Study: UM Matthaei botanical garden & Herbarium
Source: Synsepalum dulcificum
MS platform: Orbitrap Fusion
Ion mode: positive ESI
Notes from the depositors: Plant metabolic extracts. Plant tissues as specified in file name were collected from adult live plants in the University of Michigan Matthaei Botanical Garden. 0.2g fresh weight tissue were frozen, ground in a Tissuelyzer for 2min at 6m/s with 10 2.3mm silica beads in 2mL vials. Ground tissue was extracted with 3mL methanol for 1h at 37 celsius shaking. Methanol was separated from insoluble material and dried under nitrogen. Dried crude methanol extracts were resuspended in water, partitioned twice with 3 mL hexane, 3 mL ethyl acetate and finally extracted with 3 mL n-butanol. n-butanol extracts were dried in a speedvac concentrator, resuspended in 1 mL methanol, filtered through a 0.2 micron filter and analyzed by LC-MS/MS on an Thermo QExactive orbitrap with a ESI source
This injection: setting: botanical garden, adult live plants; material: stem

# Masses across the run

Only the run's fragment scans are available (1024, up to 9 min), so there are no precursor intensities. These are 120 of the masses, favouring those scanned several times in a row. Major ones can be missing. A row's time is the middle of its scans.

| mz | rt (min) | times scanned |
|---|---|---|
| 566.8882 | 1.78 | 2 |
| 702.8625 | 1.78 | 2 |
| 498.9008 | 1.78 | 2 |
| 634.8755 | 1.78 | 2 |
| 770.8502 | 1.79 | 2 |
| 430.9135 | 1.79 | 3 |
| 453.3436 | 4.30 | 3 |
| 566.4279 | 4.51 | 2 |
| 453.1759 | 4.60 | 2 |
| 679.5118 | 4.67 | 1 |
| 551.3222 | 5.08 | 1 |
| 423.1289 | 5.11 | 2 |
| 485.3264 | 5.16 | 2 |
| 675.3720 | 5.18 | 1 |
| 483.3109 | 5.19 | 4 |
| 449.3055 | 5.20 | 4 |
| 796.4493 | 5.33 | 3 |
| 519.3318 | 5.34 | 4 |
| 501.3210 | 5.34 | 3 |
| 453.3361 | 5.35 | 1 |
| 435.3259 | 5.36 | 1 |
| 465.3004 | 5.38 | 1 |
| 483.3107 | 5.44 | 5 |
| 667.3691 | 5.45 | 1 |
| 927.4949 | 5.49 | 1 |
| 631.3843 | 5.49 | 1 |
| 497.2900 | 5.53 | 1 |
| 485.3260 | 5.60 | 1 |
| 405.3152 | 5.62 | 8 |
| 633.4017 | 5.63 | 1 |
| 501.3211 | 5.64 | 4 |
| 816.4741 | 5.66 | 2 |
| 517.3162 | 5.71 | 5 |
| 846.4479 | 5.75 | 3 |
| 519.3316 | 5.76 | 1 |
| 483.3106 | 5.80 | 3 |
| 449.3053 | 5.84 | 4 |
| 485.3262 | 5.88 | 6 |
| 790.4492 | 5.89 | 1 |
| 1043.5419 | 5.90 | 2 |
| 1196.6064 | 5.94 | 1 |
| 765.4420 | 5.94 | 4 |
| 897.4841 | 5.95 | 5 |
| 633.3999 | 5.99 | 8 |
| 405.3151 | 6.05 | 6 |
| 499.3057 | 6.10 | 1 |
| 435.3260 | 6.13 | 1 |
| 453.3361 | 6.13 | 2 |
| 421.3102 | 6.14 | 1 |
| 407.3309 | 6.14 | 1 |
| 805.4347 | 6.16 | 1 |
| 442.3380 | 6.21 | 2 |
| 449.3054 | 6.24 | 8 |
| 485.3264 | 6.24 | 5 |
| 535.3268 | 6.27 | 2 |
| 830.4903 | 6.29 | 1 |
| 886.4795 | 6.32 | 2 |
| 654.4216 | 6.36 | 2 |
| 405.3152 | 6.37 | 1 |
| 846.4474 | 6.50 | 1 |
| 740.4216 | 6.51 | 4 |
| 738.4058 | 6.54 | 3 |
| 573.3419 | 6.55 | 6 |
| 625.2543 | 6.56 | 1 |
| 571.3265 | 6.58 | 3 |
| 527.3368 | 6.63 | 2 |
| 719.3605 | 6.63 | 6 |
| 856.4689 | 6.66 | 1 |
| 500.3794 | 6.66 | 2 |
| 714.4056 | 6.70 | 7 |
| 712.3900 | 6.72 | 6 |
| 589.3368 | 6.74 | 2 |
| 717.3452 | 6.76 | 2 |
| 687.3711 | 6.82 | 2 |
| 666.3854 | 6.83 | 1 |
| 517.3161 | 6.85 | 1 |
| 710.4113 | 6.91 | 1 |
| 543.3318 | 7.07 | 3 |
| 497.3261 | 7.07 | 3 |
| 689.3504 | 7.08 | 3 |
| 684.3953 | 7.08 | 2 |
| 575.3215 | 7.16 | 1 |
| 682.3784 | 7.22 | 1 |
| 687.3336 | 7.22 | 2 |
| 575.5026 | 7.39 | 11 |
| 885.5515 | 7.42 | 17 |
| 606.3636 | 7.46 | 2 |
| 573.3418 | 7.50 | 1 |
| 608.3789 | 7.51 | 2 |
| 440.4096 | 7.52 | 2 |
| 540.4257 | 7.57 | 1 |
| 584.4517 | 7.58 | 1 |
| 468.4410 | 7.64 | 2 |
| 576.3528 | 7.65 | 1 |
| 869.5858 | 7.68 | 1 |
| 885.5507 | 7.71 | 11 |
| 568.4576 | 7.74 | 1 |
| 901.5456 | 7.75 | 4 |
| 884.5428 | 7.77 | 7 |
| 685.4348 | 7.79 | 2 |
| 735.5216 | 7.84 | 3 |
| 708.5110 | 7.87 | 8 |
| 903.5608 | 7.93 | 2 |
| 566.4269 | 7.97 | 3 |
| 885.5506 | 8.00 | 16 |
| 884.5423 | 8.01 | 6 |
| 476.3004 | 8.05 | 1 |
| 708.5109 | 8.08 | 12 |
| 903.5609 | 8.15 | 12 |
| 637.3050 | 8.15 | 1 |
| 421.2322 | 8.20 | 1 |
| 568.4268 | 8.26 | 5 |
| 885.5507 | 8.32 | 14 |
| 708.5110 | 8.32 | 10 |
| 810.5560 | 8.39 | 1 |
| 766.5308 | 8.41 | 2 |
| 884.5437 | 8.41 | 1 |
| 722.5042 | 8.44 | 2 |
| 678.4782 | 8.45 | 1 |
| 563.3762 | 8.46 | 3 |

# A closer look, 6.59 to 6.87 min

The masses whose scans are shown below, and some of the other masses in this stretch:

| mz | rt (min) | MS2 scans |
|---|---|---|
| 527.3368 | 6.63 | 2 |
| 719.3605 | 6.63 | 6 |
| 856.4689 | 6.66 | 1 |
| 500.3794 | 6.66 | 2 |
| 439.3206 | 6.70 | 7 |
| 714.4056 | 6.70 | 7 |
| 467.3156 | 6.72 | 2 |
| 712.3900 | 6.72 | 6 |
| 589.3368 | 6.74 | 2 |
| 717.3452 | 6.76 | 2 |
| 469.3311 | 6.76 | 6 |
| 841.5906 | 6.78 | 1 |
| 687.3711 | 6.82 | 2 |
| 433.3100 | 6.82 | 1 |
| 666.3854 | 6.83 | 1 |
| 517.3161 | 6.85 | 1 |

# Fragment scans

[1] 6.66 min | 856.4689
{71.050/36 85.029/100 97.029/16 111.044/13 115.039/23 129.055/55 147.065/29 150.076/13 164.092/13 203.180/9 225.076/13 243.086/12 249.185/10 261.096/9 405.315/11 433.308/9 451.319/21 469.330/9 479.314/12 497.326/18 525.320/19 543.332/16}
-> Ion C43H70NO16+, likely [M+NH4]+ of C43H66O16; structure open.
Peak assignments:
  71.050: C4H7O+
  85.029: C4H5O2+
  97.029: C5H5O2+
  111.044: C6H7O2+
  115.039: C5H7O3+
  129.055: C6H9O3+
  147.065: C6H11O4+
  150.076: C5H12NO4+
  164.092: C6H14NO4+
  203.180: C15H23+
  225.076: C11H13O5+
  243.086: C11H15O6+
  249.185: C16H25O2+
  261.096: C11H17O7+
  405.315: C29H41O+
  451.319: C30H43O3+
  469.330: C30H45O4+
  479.314: C31H43O4+
  497.326: C31H45O5+
  525.320: C32H45O6+
  543.332: C32H47O7+

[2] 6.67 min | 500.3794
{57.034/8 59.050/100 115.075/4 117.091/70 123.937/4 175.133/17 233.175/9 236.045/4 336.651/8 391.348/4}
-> [M+NH4]+ of C24H50O9, probably PPG (8), CC(O)COC(C)COC(C)COC(C)COC(C)COC(C)COC(C)COC(C)CO. Class: Organooxygen compounds.
Possible structures for C24H50O9 [M+NH4]+ (probability):
  PPG (8), CC(O)COC(C)COC(C)COC(C)COC(C)COC(C)COC(C)COC(C)CO: 0.71
  CC(O)COC(C)COC(C)COC(C)COCC(C)OCC(C)OCC(C)OCC(C)O: 0.06
  something else: 0.23
Peak assignments:
  57.034: C3H5O+
  59.050: C3H7O+
  115.075: C6H11O2+
  117.091: C6H13O2+
  175.133: C9H19O3+
  233.175: C12H25O4+

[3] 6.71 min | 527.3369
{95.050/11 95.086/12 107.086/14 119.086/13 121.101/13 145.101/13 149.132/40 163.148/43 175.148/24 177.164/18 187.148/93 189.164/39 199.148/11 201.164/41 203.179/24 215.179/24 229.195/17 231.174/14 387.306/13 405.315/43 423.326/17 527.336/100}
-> Best ion formula, uncertain: C32H47O6+.
Peak assignments:
  95.050: C6H7O+
  95.086: C7H11+
  107.086: C8H11+
  119.086: C9H11+
  121.101: C9H13+
  145.101: C11H13+
  149.132: C11H17+
  199.148: C15H19+
  203.179: C15H23+
  215.179: C16H23+
  229.195: C17H25+
  231.174: C16H23O+
  387.306: C29H39+ (loss of C3H8O6)
  405.315: C29H41O+ (loss of C3H6O5)
  423.326: C29H43O2+ (loss of C3H4O4)
  527.336: C32H47O6+ (precursor)

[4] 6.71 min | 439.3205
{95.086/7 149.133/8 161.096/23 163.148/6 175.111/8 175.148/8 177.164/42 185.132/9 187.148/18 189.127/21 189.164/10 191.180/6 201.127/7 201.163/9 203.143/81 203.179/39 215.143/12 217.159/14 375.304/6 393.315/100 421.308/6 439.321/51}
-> Ion formula C29H43O3+; adduct and structure open.
Peak assignments:
  95.086: C7H11+
  149.133: C11H17+
  161.096: C11H13O+
  175.111: C12H15O+
  185.132: C14H17+
  189.127: C13H17O+
  191.180: C14H23+
  201.127: C14H17O+
  203.143: C14H19O+
  203.179: C15H23+
  215.143: C15H19O+
  217.159: C15H21O+
  375.304: C28H39+ (loss of CH2O2 + H2O)
  393.315: C28H41O+ (loss of CH2O2)
  439.321: C29H43O3+ (precursor)

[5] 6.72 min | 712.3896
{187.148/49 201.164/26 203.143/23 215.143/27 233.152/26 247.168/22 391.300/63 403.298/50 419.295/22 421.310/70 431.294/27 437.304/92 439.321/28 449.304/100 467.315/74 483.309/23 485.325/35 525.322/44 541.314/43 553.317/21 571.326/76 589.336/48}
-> Ion C36H58NO13+, likely [M+NH4]+ of C36H54O13; structure open.
Peak assignments:
  203.143: C14H19O+
  215.143: C15H19O+
  247.168: C16H23O2+
  391.300: C28H39O+
  421.310: C29H41O2+
  437.304: C29H41O3+
  439.321: C29H43O3+
  467.315: C30H43O4+
  483.309: C30H43O5+
  485.325: C30H45O5+
  553.317: C33H45O7+
  571.326: C33H47O8+
  589.336: C33H49O9+ (loss of C3H9NO4)

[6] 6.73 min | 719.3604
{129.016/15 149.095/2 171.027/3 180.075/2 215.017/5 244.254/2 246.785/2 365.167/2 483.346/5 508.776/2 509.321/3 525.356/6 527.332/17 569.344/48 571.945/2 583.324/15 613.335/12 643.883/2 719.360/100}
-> Ion C36H56NaO13+, likely [M+Na]+ of C36H56O13; structure open. Class: Steroids and steroid derivatives.
Peak assignments:
  129.016: C3H6NaO4+
  149.095: C8H14NaO+
  171.027: C5H8NaO5+
  215.017: C6H8NaO7+
  569.344: C32H50NaO7+ (loss of C4H6O6)
  719.360: C36H56NaO13+ (precursor)

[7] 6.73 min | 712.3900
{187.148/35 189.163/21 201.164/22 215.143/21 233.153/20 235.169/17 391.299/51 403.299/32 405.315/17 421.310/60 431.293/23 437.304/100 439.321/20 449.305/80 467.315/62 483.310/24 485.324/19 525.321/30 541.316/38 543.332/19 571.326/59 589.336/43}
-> Ion C36H58NO13+, likely [M+NH4]+ of C36H54O13; structure open.
Peak assignments:
  215.143: C15H19O+
  233.153: C15H21O2+
  235.169: C15H23O2+
  391.299: C28H39O+
  405.315: C29H41O+
  421.310: C29H41O2+
  437.304: C29H41O3+
  439.321: C29H43O3+
  467.315: C30H43O4+
  483.310: C30H43O5+
  543.332: C32H47O7+ (loss of C4H11NO6)
  571.326: C33H47O8+
  589.336: C33H49O9+ (loss of C3H9NO4)

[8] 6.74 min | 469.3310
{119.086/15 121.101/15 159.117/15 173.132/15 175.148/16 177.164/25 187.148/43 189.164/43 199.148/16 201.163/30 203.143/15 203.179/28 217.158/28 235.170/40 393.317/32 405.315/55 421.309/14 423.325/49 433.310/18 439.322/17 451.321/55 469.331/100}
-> Ion formula C30H45O4+; adduct and structure open. Class: Prenol lipids.
Peak assignments:
  119.086: C9H11+
  121.101: C9H13+
  159.117: C12H15+
  199.148: C15H19+
  203.143: C14H19O+
  203.179: C15H23+
  217.158: C15H21O+
  235.170: C15H23O2+
  393.317: C28H41O+ (loss of C2H4O3)
  405.315: C29H41O+ (loss of CH2O2 + H2O)
  421.309: C29H41O2+ (loss of CH4O2)
  423.325: C29H43O2+ (loss of CH2O2)
  433.310: C30H41O2+ (loss of 2 H2O)
  439.322: C29H43O3+ (loss of CH2O)
  451.321: C30H43O3+ (loss of H2O)
  469.331: C30H45O4+ (precursor)

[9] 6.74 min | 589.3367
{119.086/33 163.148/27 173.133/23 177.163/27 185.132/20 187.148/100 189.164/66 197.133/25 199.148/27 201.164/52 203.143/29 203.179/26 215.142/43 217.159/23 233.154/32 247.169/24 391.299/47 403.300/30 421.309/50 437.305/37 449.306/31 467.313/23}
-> Ion C33H49O9+, likely [M+H]+ of C33H48O9; structure open.
Peak assignments:
  119.086: C9H11+
  185.132: C14H17+
  197.133: C15H17+
  199.148: C15H19+
  203.143: C14H19O+
  203.179: C15H23+
  215.142: C15H19O+
  217.159: C15H21O+
  233.154: C15H21O2+
  247.169: C16H23O2+
  391.299: C28H39O+ (loss of C5H10O8)
  403.300: C29H39O+ (loss of C4H10O8)
  421.309: C29H41O2+ (loss of C4H8O7)
  437.305: C29H41O3+ (loss of C4H8O6)
  449.306: C30H41O3+ (loss of C3H8O6)

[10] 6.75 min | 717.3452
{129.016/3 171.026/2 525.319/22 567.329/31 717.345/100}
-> Appears at about the same time as scan 5, and together they fit one molecule, C36H54O13, as [M+NH4]+ there and [M+Na]+ here. That would make the ion C36H54NaO13+.
Peak assignments:
  129.016: C3H6NaO4+
  171.026: C5H8NaO5+
  567.329: C32H48NaO7+ (loss of C4H6O6)
  717.345: C36H54NaO13+ (precursor)

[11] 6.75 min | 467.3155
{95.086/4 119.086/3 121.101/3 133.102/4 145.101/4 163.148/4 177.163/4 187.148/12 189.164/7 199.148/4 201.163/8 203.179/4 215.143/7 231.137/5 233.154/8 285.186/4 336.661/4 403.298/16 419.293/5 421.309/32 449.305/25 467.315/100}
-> Ion formula C30H43O4+; adduct and structure open.
Peak assignments:
  95.086: C7H11+
  119.086: C9H11+
  121.101: C9H13+
  133.102: C10H13+
  145.101: C11H13+
  199.148: C15H19+
  203.179: C15H23+
  215.143: C15H19O+
  231.137: C15H19O2+
  233.154: C15H21O2+
  285.186: C19H25O2+ (loss of C11H18O2)
  403.298: C29H39O+ (loss of CH2O2 + H2O)
  419.293: C29H39O2+ (loss of CH4O2)
  421.309: C29H41O2+ (loss of CH2O2)
  449.305: C30H41O3+ (loss of H2O)
  467.315: C30H43O4+ (precursor)

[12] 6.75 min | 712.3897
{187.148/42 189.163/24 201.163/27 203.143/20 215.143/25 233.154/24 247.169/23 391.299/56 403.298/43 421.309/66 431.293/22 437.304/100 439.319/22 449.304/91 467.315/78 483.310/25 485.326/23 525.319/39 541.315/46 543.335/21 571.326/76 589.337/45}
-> Ion formula C36H58NO13+; adduct and structure open.
Peak assignments:
  203.143: C14H19O+
  215.143: C15H19O+
  233.154: C15H21O2+
  247.169: C16H23O2+
  391.299: C28H39O+
  421.309: C29H41O2+
  437.304: C29H41O3+
  439.319: C29H43O3+
  467.315: C30H43O4+
  483.310: C30H43O5+
  485.326: C30H45O5+
  571.326: C33H47O8+
  589.337: C33H49O9+ (loss of C3H9NO4)

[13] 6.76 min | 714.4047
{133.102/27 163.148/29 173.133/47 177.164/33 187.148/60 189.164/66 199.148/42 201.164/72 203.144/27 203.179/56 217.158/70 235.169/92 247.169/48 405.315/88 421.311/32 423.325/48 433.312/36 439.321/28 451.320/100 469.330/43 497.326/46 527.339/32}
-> Elutes with scan 6, and together they fit one molecule, C36H56O13, as [M+Na]+ there and [M+NH4]+ here. That would make the ion C36H60NO13+.
Peak assignments:
  133.102: C10H13+
  199.148: C15H19+
  203.144: C14H19O+
  203.179: C15H23+
  217.158: C15H21O+
  235.169: C15H23O2+
  247.169: C16H23O2+
  423.325: C29H43O2+
  439.321: C29H43O3+
  469.330: C30H45O4+

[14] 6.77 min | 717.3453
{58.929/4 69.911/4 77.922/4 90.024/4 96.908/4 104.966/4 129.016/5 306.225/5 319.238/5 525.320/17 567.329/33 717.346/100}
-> Comes out with scan 5, and together they fit one molecule, C36H54O13, as [M+NH4]+ there and [M+Na]+ here. The ion is then C36H54NaO13+.
Peak assignments:
  129.016: C3H6NaO4+
  567.329: C32H48NaO7+ (loss of C4H6O6)
  717.346: C36H54NaO13+ (precursor)

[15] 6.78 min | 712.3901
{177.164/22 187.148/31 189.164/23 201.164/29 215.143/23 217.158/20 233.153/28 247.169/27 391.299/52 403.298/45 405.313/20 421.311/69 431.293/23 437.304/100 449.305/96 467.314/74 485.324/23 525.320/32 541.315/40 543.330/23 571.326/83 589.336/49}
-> Ion C36H58NO13+, likely [M+NH4]+ of C36H54O13; structure open.
Peak assignments:
  215.143: C15H19O+
  217.158: C15H21O+
  233.153: C15H21O2+
  247.169: C16H23O2+
  391.299: C28H39O+
  405.313: C29H41O+
  421.311: C29H41O2+
  437.304: C29H41O3+
  467.314: C30H43O4+
  543.330: C32H47O7+ (loss of C4H11NO6)
  571.326: C33H47O8+
  589.336: C33H49O9+ (loss of C3H9NO4)

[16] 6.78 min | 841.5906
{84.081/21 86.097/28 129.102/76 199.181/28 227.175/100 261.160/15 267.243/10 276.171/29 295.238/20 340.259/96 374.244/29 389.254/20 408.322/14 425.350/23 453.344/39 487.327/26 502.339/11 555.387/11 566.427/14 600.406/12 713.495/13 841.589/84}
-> By mass alone: 129.102 C6H13N2O+, 86.097 C5H12N+, 84.081 C5H10N+.

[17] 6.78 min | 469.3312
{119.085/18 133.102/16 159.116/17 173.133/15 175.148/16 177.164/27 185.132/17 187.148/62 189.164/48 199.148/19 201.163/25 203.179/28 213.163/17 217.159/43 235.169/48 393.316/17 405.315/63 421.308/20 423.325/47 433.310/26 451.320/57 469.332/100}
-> Ion formula C30H45O4+; adduct and structure open. Class: Prenol lipids.
Peak assignments:
  119.085: C9H11+
  133.102: C10H13+
  159.116: C12H15+
  185.132: C14H17+
  199.148: C15H19+
  203.179: C15H23+
  217.159: C15H21O+
  235.169: C15H23O2+
  393.316: C28H41O+ (loss of C2H4O3)
  405.315: C29H41O+ (loss of CH2O2 + H2O)
  423.325: C29H43O2+ (loss of CH2O2)
  433.310: C30H41O2+ (loss of 2 H2O)
  451.320: C30H43O3+ (loss of H2O)
  469.332: C30H45O4+ (precursor)

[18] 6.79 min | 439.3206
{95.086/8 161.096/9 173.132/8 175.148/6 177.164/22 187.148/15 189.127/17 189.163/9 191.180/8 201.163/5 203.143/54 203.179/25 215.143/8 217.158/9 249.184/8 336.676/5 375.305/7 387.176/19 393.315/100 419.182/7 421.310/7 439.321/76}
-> Ion formula C29H43O3+; adduct and structure open.
Peak assignments:
  95.086: C7H11+
  161.096: C11H13O+
  189.127: C13H17O+
  191.180: C14H23+
  203.143: C14H19O+
  203.179: C15H23+
  215.143: C15H19O+
  217.158: C15H21O+
  249.184: C16H25O2+ (loss of C13H18O)
  375.305: C28H39+ (loss of CH2O2 + H2O)
  393.315: C28H41O+ (loss of CH2O2)
  421.310: C29H41O2+ (loss of H2O)
  439.321: C29H43O3+ (precursor)

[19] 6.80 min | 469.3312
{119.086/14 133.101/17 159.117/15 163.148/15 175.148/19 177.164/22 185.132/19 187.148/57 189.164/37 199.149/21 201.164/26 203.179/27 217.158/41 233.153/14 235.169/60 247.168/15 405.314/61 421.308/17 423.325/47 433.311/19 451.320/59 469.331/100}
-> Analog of Dysolenticin B (CC(C)=CC1C=C(C2CCC3(C)C4=CCC5C(C)(C)C(=O)CCC5(C)C4CCC23C)C(=O)O1); mass difference +18.0106, +H2O. Ion formula C30H45O4+. The formula is firmer than the structure.
Peak assignments:
  119.086: C9H11+
  133.101: C10H13+
  159.117: C12H15+
  185.132: C14H17+
  199.149: C15H19+
  203.179: C15H23+
  217.158: C15H21O+
  235.169: C15H23O2+
  247.168: C16H23O2+
  405.314: C29H41O+ (loss of CH2O2 + H2O)
  423.325: C29H43O2+ (loss of CH2O2)
  433.311: C30H41O2+ (loss of 2 H2O)
  451.320: C30H43O3+ (loss of H2O)
  469.331: C30H45O4+ (precursor)

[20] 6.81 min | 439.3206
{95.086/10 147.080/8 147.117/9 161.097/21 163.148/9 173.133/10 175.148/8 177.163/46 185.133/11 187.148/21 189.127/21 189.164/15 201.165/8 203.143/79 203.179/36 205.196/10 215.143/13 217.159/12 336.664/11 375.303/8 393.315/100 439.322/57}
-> Ion formula C29H43O3+; adduct and structure open.
Peak assignments:
  95.086: C7H11+
  147.080: C10H11O+
  147.117: C11H15+
  161.097: C11H13O+
  185.133: C14H17+
  189.127: C13H17O+
  203.143: C14H19O+
  205.196: C15H25+
  215.143: C15H19O+
  217.159: C15H21O+
  375.303: C28H39+ (loss of CH2O2 + H2O)
  393.315: C28H41O+ (loss of CH2O2)
  439.322: C29H43O3+ (precursor)

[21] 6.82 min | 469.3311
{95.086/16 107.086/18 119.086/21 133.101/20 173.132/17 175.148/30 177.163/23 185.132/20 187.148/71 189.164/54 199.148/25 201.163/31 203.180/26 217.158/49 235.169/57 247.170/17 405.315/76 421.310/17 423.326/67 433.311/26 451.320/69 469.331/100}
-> Ion formula C30H45O4+; adduct and structure open.
Peak assignments:
  95.086: C7H11+
  107.086: C8H11+
  119.086: C9H11+
  133.101: C10H13+
  185.132: C14H17+
  199.148: C15H19+
  203.180: C15H23+
  217.158: C15H21O+
  235.169: C15H23O2+
  247.170: C16H23O2+
  405.315: C29H41O+ (loss of CH2O2 + H2O)
  421.310: C29H41O2+ (loss of CH4O2)
  423.326: C29H43O2+ (loss of CH2O2)
  433.311: C30H41O2+ (loss of 2 H2O)
  451.320: C30H43O3+ (loss of H2O)
  469.331: C30H45O4+ (precursor)

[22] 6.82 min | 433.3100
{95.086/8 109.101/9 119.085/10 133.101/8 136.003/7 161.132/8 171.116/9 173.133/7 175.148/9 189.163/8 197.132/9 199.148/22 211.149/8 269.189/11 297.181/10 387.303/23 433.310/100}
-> Ion formula C30H41O2+; adduct and structure open.
Peak assignments:
  95.086: C7H11+
  109.101: C8H13+
  119.085: C9H11+
  133.101: C10H13+
  161.132: C12H17+
  171.116: C13H15+
  197.132: C15H17+
  199.148: C15H19+
  211.149: C16H19+
  387.303: C29H39+ (loss of CH2O2)
  433.310: C30H41O2+ (precursor)

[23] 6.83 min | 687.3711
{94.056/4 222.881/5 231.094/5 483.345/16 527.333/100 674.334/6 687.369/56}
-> Best ion formula, uncertain: C36H56NaO11+.
Peak assignments:
  483.345: C29H48NaO4+
  527.333: C30H48NaO6+ (loss of C6H8O5)
  687.369: C36H56NaO11+ (precursor)

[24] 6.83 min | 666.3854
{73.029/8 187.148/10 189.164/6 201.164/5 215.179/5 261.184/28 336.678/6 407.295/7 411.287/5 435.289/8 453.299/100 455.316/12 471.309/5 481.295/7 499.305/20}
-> Ion C35H56NO11+, likely [M+NH4]+ of C35H52O11; structure open.
Peak assignments:
  73.029: C3H5O2+
  215.179: C16H23+
  261.184: C17H25O2+
  407.295: C28H39O2+
  453.299: C29H41O4+
  455.316: C29H43O4+
  471.309: C29H43O5+ (loss of C6H13NO6)
  499.305: C30H43O6+ (loss of C5H13NO5)

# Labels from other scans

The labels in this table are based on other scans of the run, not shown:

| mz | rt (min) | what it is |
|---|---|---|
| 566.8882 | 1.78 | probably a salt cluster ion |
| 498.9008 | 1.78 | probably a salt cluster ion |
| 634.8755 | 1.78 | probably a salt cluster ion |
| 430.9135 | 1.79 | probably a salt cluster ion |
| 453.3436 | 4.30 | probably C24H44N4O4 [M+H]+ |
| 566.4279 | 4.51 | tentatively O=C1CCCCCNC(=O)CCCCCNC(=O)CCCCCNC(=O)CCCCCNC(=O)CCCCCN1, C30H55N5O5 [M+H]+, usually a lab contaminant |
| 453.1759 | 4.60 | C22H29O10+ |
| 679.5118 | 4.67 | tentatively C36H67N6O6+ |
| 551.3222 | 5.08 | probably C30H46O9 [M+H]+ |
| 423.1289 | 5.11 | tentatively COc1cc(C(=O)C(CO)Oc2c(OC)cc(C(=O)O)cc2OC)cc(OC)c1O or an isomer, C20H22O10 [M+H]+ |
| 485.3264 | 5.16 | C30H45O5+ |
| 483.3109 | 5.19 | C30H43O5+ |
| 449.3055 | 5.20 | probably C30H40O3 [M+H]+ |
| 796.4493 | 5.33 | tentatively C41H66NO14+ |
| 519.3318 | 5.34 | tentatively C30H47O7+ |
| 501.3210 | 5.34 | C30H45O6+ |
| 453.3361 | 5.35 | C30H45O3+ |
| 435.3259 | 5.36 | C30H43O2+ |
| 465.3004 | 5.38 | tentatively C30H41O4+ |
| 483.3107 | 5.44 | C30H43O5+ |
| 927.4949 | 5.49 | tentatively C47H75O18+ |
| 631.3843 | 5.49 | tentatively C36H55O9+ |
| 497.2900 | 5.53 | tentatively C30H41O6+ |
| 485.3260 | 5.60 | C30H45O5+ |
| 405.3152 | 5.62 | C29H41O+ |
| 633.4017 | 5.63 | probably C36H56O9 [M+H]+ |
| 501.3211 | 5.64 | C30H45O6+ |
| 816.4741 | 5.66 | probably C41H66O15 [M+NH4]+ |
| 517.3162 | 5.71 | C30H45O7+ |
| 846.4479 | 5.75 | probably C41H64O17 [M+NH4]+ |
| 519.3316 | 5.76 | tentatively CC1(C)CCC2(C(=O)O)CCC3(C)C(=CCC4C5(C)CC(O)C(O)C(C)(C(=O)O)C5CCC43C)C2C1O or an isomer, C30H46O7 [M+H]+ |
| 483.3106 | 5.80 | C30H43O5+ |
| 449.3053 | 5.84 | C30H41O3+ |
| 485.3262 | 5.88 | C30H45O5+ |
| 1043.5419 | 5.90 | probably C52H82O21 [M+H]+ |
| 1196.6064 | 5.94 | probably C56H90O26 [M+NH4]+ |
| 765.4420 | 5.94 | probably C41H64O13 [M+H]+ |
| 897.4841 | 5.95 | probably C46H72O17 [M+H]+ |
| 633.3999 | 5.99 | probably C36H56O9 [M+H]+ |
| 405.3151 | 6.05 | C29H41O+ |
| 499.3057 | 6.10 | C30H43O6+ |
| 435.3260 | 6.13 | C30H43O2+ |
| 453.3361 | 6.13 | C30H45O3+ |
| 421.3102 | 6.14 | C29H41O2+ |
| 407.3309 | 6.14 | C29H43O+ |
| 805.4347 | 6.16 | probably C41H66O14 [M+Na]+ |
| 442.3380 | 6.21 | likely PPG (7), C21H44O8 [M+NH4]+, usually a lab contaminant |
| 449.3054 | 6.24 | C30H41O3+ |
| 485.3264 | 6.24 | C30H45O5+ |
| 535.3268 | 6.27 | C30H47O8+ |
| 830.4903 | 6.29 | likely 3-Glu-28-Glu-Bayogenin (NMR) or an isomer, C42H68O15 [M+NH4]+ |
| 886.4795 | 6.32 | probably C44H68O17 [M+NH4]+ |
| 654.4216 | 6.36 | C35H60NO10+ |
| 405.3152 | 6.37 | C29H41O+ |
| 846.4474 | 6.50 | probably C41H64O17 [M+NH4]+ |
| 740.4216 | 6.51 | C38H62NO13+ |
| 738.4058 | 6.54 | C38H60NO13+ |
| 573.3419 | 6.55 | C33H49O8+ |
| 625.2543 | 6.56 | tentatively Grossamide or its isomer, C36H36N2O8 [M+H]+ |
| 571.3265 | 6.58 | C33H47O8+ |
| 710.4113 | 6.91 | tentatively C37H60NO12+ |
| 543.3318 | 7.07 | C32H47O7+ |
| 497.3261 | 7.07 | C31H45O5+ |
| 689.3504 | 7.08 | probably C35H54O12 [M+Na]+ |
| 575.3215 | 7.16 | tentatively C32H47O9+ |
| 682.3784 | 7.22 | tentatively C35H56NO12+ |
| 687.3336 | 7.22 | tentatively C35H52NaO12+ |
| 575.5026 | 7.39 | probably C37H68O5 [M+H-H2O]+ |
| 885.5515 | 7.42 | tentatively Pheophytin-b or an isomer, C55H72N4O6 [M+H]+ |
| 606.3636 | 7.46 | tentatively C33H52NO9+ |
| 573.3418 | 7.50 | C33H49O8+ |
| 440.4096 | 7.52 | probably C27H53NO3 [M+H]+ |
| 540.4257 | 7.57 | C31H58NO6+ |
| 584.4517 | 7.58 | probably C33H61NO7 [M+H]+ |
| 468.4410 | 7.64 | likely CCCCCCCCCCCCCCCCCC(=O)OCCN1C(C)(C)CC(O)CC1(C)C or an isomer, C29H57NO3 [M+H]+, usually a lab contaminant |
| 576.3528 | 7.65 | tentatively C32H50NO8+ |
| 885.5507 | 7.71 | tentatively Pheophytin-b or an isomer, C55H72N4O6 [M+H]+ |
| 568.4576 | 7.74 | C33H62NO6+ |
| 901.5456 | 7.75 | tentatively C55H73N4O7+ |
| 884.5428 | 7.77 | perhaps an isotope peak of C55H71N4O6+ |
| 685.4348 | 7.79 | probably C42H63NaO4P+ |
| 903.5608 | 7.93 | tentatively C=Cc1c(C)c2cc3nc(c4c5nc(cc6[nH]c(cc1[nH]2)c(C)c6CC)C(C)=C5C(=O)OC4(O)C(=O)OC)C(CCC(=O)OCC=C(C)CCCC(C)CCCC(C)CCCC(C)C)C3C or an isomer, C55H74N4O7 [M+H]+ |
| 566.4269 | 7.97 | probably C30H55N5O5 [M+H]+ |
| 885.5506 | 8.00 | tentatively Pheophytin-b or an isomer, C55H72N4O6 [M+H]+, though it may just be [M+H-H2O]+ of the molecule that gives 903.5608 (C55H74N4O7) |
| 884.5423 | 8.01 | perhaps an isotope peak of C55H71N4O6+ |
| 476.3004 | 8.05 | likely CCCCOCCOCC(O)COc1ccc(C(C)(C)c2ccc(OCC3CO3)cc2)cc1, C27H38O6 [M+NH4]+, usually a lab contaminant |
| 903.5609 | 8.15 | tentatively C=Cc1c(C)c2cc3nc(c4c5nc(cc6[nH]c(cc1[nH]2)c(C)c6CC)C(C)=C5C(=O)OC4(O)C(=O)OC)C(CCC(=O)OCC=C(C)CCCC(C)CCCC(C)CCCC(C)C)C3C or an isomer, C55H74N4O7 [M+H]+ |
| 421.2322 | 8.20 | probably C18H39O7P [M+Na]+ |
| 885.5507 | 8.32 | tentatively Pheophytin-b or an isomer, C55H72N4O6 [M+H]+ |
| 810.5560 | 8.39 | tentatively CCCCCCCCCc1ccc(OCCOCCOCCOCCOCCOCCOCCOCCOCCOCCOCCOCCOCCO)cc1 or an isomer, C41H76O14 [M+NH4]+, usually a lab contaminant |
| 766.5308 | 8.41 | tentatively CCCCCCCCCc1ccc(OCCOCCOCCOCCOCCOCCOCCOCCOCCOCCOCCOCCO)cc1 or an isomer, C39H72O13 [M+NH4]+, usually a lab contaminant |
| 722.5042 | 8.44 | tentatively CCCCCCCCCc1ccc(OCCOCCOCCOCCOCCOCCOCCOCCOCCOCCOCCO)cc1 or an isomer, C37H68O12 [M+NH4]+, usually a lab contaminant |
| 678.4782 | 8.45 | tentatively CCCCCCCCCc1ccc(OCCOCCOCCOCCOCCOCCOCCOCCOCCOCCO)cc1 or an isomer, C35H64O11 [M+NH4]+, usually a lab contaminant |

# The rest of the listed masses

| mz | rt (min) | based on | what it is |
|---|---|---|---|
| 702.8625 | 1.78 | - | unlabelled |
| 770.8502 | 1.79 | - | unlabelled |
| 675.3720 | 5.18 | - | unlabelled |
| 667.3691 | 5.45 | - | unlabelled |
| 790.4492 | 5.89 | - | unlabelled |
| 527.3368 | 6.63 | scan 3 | tentatively C32H47O6+ |
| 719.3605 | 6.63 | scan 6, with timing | probably [M+Na]+ of the molecule that gives 714.4056 (C36H56O13) |
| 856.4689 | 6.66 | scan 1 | probably C43H66O16 [M+NH4]+ |
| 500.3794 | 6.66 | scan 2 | likely PPG (8), C24H50O9 [M+NH4]+, usually a lab contaminant |
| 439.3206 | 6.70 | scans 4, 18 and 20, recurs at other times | C29H43O3+ (perhaps background, or a peak's tail) |
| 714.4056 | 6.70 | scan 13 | probably C36H56O13 [M+NH4]+ |
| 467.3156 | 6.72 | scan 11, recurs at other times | C30H43O4+ (perhaps background, or a peak's tail) |
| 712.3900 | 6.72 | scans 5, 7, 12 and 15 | probably C36H54O13 [M+NH4]+ |
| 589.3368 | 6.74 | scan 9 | probably C33H48O9 [M+H]+ |
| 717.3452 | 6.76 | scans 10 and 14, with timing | probably [M+Na]+ of the molecule that gives 712.3900 (C36H54O13) |
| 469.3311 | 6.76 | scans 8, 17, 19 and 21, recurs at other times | C30H45O4+ (perhaps background, or a peak's tail) |
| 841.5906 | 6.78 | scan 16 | unlabelled |
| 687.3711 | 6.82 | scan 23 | tentatively C36H56NaO11+ |
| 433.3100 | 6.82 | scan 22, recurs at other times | C30H41O2+ (perhaps background, or a peak's tail) |
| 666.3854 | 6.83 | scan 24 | probably C35H52O11 [M+NH4]+ |
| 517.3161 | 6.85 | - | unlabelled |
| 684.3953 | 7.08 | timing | probably [M+NH4]+ of the molecule that gives 689.3504 (C35H54O12) |
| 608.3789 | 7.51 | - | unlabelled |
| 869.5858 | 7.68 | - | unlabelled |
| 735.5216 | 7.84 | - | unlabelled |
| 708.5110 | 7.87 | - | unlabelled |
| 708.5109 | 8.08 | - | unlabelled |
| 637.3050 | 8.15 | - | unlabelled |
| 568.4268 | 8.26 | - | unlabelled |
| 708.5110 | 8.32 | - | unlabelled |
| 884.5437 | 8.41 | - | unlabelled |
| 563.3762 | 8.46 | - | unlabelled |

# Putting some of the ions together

- At 6.70 min, 2 masses probably come from one molecule, C36H56O13: 714.4056 [M+NH4]+ and 719.3605 [M+Na]+.
- At 6.72 min, 2 masses probably come from one molecule, C36H54O13: 712.3900 [M+NH4]+ and 717.3452 [M+Na]+.
- At 7.08 min, 2 masses probably come from one molecule, C35H54O12: 689.3504 [M+Na]+ and 684.3953 [M+NH4]+.